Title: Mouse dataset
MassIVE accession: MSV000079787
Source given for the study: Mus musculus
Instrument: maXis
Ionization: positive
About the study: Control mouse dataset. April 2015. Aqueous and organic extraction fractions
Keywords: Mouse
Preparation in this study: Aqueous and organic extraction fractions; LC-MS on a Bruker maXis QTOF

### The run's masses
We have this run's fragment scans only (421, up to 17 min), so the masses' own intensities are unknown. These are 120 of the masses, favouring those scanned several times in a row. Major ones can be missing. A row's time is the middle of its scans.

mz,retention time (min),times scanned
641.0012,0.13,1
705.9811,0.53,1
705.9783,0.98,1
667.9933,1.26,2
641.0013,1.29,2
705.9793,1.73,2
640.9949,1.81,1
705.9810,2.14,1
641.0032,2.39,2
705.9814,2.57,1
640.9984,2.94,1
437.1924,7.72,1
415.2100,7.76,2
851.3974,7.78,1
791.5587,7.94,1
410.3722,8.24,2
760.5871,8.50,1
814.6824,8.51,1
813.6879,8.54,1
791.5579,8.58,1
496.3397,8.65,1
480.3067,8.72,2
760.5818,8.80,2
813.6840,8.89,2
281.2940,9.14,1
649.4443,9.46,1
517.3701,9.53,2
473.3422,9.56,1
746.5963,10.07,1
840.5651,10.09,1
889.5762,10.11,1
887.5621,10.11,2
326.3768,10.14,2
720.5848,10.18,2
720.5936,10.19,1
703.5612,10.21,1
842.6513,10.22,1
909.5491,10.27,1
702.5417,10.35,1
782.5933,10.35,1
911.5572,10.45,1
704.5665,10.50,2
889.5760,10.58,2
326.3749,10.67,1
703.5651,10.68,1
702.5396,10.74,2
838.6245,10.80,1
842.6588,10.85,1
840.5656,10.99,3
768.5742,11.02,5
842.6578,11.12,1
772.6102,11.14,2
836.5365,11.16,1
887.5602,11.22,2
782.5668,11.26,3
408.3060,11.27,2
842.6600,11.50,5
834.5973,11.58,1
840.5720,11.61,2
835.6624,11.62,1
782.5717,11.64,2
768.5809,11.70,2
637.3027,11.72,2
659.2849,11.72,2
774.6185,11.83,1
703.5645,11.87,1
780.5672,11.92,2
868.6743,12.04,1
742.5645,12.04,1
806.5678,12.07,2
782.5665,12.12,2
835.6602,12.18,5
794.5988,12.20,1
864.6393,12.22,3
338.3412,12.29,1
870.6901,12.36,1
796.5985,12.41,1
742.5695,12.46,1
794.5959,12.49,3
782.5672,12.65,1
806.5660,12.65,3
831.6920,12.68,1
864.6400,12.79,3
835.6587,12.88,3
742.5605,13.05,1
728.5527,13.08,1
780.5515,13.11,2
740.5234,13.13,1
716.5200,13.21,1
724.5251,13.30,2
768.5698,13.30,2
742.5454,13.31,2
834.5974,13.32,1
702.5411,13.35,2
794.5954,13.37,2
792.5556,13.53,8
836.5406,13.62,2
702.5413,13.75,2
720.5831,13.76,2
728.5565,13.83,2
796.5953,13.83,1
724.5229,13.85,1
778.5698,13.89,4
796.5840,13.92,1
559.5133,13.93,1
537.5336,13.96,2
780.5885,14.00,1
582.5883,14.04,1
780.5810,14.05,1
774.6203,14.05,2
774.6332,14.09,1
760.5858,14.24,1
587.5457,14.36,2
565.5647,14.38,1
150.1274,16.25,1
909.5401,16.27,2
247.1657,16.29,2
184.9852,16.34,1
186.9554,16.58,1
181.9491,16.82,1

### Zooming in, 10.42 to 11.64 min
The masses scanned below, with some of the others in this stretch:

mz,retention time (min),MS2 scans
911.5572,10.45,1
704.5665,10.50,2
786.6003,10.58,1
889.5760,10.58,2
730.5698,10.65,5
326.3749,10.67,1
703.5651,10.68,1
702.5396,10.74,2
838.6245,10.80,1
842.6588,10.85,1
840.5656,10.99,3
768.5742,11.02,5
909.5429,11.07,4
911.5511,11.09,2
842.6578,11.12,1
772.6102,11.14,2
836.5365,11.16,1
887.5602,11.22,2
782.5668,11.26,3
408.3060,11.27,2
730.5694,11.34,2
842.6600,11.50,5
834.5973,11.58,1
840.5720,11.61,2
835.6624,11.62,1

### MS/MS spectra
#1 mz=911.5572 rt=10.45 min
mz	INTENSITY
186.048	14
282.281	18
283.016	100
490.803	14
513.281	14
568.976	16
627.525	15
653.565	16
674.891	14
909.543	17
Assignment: Tentatively the lipid PI 38:3 (C47H85O13P, [M+Na]+).

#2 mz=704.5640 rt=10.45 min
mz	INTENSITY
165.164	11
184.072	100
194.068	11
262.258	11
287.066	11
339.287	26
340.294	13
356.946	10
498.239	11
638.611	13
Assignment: By mass alone: 165.164 C12H21+.

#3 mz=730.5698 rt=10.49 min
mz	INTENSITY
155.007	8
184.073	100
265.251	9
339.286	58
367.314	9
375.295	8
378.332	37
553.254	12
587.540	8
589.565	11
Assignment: Assigned product ions: 589.565 C36H78O3P+, 378.332 C24H44NO2+, 339.286 C21H39O3+, 265.251 C18H33O+. Ion formula probably C41H81NO7P+.

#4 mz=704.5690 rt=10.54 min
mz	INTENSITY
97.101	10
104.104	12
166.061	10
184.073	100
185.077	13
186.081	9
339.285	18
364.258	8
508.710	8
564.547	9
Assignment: Peaks explained: 564.547 C35H70N3O2+, 339.285 C21H39O3+, 97.101 C7H13+. Tentatively the lipid SM 33:2;O2 (C38H75N2O6P, [M+NH4]+).

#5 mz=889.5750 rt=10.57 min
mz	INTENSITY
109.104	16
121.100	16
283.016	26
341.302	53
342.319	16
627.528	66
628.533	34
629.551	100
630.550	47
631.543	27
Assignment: Assigned ions: 629.551 C41H73O4+, 341.302 C21H41O3+, 283.016 C15H8O4P+. Probably PI 38:3, C47H85O13P, as [M+H]+.

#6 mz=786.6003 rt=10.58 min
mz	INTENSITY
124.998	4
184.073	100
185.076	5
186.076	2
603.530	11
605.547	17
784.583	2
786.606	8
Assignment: Fragment formulas: 605.547 C39H73O4+, 603.530 C39H71O4+. Fragments are those of a phosphatidylcholine. Mass fits PC 36:2, C44H84NO8P, as [M+H]+. Only the total of carbons and double bonds is known.

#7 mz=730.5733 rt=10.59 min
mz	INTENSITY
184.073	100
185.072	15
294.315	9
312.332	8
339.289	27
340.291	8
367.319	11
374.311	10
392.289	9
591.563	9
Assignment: Fragment formulas: 392.289 C20H43NO4P+, 367.319 C23H43O3+, 339.289 C21H39O3+, 294.315 C20H40N+. Ion formula probably C41H81NO7P+.

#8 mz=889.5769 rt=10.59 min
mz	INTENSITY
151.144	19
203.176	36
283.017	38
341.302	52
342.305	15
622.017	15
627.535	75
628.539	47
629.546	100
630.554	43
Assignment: Assigned ions: 629.546 C41H73O4+, 627.535 C41H71O4+, 341.302 C21H41O3+. Probably PI 38:3, C47H85O13P, as [M+H]+.

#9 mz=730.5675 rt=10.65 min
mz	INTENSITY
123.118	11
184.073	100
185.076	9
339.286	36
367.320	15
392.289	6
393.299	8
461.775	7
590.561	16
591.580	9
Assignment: Ion formula probably C41H81NO7P+.

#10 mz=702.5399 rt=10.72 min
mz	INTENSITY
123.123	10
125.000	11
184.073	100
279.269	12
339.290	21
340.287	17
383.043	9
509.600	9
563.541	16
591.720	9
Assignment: Assigned ions: 563.541 C37H71O3+, 279.269 C19H35O+, 125.000 C2H6O4P+. Ion formula probably C39H77NO7P+.

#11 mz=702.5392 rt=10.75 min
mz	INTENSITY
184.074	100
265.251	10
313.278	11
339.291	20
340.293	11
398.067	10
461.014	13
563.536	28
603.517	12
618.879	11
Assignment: Ion formula probably C39H77NO7P+.

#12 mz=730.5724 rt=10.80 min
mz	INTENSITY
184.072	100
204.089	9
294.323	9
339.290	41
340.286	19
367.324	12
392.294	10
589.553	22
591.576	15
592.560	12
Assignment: Peaks explained: 589.553 C39H73O3+, 340.286 C20H38NO3+, 339.290 C21H39O3+. Ion formula probably C41H81NO7P+.

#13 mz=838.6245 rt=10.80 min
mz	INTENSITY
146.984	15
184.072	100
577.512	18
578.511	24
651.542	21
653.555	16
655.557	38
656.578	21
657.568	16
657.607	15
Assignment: Not annotated.

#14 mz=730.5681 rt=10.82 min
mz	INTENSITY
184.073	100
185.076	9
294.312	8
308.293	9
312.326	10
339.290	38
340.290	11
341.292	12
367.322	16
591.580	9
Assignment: Ion formula probably C41H81NO7P+. This scan alone may not settle the call.

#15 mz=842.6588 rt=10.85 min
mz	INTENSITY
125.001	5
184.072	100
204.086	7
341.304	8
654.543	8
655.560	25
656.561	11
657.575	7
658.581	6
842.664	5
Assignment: Fragment formulas: 657.575 C43H77O4+, 654.543 C35H77NO7P+, 341.304 C21H41O3+. PC 40:2, C48H92NO8P, [M+H]+; phosphatidylcholine by its class-specific fragments. Sum composition; the individual chains are not resolved.

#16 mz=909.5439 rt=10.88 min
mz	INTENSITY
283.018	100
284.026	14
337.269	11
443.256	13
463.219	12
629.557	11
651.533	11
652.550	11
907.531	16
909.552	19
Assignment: Likely formula C47H83O13P ([M+Na]+, ion C47H83NaO13P+).

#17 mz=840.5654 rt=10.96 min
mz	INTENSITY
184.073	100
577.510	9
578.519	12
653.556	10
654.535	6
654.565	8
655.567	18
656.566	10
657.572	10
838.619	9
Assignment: Ion formula probably C46H83NO10P+. This scan alone may not settle the call.

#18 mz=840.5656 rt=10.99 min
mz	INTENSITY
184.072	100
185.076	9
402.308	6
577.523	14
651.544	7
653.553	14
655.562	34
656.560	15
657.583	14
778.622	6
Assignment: Ion formula probably C46H83NO10P+. This scan alone may not settle the call.

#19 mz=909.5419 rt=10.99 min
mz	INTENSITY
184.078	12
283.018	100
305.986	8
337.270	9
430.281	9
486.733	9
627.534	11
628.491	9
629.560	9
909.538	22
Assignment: Assigned product ions: 337.270 C19H38NaO3+, 283.018 C6H13NaO9P+. Probably PI 38:4, C47H83O13P, as [M+Na]+.

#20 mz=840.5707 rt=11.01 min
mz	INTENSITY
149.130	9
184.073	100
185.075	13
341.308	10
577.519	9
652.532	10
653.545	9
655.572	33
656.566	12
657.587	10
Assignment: Likely formula C46H82NO10P ([M+H]+, ion C46H83NO10P+).

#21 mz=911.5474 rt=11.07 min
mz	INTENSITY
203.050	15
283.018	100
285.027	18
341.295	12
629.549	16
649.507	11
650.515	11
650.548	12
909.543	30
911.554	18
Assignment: Tentatively the lipid PI 38:4 (C47H83O13P, [M+Na]+). The selected precursor is its M+2 isotope peak.

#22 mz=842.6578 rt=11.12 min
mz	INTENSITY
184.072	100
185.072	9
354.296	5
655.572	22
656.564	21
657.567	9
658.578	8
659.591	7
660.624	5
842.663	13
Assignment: Peaks explained: 660.624 C43H82NO3+, 658.578 C42H76NO4+. PC 40:2, C48H92NO8P, [M+H]+; phosphatidylcholine by its class-specific fragments. Only the total of carbons and double bonds is known.

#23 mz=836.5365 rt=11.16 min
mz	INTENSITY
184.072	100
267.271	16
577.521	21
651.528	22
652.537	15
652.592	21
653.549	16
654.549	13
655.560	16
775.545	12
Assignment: Tentatively the lipid PS 40:6 (C46H78NO10P, [M+H]+).

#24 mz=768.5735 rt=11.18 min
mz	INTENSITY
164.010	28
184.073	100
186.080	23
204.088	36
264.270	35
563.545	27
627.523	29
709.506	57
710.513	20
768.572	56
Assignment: No confident match or formula.

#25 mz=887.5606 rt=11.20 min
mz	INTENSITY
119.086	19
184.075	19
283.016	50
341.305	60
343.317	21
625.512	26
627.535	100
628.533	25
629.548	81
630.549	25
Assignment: Assigned ions: 629.548 C41H73O4+, 627.535 C41H71O4+, 343.317 C21H43O3+, 341.305 C21H41O3+, 283.016 C15H8O4P+, 119.086 C9H11+. Likely formula C47H83O13P ([M+H]+, ion C47H84O13P+).

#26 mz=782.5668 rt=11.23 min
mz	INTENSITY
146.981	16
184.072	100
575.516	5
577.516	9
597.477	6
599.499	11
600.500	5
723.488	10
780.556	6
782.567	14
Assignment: Assigned product ions: 723.488 C39H73NaO8P+, 146.981 C2H5NaO4P+. The ion is C42H82NNaO8P+. Class: Glycerophospholipids.

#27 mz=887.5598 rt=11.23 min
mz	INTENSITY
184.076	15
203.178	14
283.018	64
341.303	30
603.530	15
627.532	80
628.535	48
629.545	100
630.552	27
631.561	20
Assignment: Fragment formulas: 627.532 C41H71O4+, 283.018 C8H12O9P+. Probably PI 38:4, C47H83O13P, as [M+H]+.

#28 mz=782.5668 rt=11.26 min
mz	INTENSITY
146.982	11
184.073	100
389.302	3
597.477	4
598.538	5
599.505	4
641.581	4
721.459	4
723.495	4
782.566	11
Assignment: Fragment formulas: 723.495 C41H72O8P+, 598.538 C36H72NO5+. Likely formula C44H80NO8P ([M+H]+, ion C44H81NO8P+).

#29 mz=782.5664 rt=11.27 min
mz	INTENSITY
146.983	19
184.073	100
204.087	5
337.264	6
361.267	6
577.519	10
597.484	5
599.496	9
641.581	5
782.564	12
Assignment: Likely formula C44H80NO8P ([M+H]+, ion C44H81NO8P+).

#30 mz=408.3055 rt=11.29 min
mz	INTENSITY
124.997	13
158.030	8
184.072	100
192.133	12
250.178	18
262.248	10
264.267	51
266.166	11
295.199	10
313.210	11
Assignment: Unknown.

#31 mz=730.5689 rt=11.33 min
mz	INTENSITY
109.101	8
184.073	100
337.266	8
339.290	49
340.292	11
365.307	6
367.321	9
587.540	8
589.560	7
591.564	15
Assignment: Fragments: 367.321 C23H43O3+, 109.101 C8H13+. Ion formula probably C41H81NO7P+.

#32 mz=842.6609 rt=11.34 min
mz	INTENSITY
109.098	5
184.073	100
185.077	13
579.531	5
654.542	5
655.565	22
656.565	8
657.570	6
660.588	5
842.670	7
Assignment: Assigned ions: 660.588 C42H78NO4+, 654.542 C35H77NO7P+, 579.531 C37H71O4+. Probably PC 40:2, C48H92NO8P, as [M+H]+.

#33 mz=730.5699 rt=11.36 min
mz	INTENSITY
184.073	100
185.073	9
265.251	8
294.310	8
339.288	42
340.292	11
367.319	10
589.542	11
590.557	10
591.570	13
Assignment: Peaks explained: 591.570 C39H75O3+, 590.557 C35H77NO3P+, 367.319 C23H43O3+, 339.288 C21H39O3+. Ion formula probably C41H81NO7P+.

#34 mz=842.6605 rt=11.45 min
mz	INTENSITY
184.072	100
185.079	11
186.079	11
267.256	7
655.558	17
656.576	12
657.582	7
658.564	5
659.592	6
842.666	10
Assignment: Assigned product ions: 659.592 C43H79O4+, 185.079 C9H13O4+. Lipid: PC 40:2 (C48H92NO8P, [M+H]+).

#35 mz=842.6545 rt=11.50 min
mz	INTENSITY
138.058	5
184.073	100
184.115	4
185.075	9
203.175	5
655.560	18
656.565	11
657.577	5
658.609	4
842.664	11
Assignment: Likely formula C48H92NO8P ([M+H]+, ion C48H93NO8P+). Class: Glycerophospholipids. This scan alone may not settle the call.

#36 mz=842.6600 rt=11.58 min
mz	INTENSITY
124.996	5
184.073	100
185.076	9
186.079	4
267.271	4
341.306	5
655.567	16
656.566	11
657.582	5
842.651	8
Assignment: Level 3: PC 40:2 | C48H92NO8P | [M+H]+.

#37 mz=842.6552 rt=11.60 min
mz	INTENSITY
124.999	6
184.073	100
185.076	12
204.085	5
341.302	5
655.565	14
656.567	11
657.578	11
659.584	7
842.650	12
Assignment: Peaks explained: 657.578 C43H77O4+, 656.567 C39H79NO4P+, 124.999 C2H6O4P+. Tentatively the lipid PC 40:2 (C48H92NO8P, [M+H]+).

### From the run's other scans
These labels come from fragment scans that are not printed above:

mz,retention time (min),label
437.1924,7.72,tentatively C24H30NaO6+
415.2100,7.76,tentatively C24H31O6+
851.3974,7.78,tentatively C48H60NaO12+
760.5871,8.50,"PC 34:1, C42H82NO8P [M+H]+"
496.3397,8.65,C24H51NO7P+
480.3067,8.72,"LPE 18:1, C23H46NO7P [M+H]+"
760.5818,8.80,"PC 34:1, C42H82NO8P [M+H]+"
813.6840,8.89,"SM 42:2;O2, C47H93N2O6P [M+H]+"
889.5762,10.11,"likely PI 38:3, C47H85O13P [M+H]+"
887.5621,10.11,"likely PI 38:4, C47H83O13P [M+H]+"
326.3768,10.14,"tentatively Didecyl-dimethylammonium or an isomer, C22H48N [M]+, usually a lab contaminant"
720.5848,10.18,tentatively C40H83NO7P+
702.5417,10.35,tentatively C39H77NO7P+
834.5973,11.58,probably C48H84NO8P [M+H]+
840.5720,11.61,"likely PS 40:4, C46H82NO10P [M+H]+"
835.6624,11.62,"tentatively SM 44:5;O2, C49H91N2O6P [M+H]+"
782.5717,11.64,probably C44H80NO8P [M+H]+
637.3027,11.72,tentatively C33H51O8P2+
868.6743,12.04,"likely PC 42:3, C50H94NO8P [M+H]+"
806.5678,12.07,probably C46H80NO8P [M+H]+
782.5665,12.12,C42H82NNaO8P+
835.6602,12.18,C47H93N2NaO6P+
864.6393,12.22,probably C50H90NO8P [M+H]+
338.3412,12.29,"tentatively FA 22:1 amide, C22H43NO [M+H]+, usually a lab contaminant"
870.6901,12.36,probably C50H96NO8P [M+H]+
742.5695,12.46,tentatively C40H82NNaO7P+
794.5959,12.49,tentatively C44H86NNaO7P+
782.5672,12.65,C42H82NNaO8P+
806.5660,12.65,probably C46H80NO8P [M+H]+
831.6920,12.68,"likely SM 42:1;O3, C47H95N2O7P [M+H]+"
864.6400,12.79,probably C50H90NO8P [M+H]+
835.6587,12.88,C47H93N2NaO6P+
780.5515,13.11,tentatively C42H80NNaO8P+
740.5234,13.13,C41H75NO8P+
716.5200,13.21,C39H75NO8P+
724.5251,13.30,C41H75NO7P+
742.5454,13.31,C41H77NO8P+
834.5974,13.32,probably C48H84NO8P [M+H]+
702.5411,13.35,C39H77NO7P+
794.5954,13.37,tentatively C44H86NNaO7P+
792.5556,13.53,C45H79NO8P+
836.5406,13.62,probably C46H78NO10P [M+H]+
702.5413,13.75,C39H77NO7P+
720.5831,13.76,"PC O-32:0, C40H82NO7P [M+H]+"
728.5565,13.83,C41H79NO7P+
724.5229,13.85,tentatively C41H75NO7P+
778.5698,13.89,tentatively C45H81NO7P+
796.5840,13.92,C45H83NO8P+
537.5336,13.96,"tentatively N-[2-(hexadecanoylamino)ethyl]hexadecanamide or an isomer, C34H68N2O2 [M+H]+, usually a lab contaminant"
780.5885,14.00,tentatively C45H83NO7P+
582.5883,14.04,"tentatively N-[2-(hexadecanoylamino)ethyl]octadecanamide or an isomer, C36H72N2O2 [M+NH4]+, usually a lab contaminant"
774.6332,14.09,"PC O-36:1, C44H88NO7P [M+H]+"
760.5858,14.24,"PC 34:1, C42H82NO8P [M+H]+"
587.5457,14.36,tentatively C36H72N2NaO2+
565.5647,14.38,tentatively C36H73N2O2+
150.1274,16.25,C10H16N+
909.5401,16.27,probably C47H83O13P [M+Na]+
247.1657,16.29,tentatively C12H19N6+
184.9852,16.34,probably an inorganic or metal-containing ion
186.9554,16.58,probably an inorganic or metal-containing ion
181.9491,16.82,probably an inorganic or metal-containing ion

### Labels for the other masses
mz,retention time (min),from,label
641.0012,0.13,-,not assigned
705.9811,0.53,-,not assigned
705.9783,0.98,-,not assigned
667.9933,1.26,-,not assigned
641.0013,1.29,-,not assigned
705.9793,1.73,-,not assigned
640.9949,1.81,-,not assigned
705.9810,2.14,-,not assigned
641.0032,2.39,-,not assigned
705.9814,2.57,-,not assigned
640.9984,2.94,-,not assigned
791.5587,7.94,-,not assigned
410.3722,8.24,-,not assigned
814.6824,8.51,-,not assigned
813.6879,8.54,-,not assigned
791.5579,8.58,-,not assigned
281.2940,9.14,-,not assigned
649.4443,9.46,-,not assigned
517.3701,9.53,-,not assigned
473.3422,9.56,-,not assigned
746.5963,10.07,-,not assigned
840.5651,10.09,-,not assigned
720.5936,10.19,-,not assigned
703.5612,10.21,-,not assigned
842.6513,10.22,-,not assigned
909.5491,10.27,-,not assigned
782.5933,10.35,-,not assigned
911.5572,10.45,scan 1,"tentatively PI 38:3, C47H85O13P [M+Na]+"
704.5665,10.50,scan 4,"tentatively SM 33:2;O2, C38H75N2O6P [M+NH4]+"
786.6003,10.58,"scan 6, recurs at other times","PC 36:2, C44H84NO8P [M+H]+ (perhaps background, or a peak's tail)"
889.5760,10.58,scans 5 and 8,"likely PI 38:3, C47H85O13P [M+H]+"
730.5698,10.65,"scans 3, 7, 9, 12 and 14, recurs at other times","tentatively C41H81NO7P+ (perhaps background, or a peak's tail)"
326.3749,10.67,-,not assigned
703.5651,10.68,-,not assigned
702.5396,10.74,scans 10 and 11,tentatively C39H77NO7P+
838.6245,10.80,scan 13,not assigned
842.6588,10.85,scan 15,"PC 40:2, C48H92NO8P [M+H]+"
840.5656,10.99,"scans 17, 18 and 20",probably C46H82NO10P [M+H]+
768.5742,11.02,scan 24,not assigned
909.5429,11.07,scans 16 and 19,"likely PI 38:4, C47H83O13P [M+Na]+"
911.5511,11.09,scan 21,perhaps an isotope peak of C47H83NaO13P+
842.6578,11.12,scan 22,"PC 40:2, C48H92NO8P [M+H]+"
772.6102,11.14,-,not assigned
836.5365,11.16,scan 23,"tentatively PS 40:6, C46H78NO10P [M+H]+"
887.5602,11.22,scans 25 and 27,"likely PI 38:4, C47H83O13P [M+H]+"
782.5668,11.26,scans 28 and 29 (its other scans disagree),probably C44H80NO8P [M+H]+
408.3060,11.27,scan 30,not assigned
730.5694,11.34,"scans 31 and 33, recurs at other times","tentatively C41H81NO7P+ (perhaps background, or a peak's tail)"
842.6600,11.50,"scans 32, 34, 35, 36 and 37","likely PC 40:2, C48H92NO8P [M+H]+"
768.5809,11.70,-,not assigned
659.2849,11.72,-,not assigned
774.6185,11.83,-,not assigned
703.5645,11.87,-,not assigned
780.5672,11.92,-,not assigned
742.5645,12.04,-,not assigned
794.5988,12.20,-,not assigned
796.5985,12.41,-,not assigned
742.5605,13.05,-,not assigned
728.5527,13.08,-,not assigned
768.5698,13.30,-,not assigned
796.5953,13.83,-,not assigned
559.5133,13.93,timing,"probably [M+Na]+ of the molecule that gives 537.5336 (tentatively N-[2-(hexadecanoylamino)ethyl]hexadecanamide or an isomer), usually a lab contaminant"
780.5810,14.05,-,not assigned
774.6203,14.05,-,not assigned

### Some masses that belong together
- At 13.96 min, 2 masses probably come from one molecule, tentatively N-[2-(hexadecanoylamino)ethyl]hexadecanamide or an isomer (C34H68N2O2), usually a lab contaminant: 537.5336 [M+H]+ and 559.5133 [M+Na]+.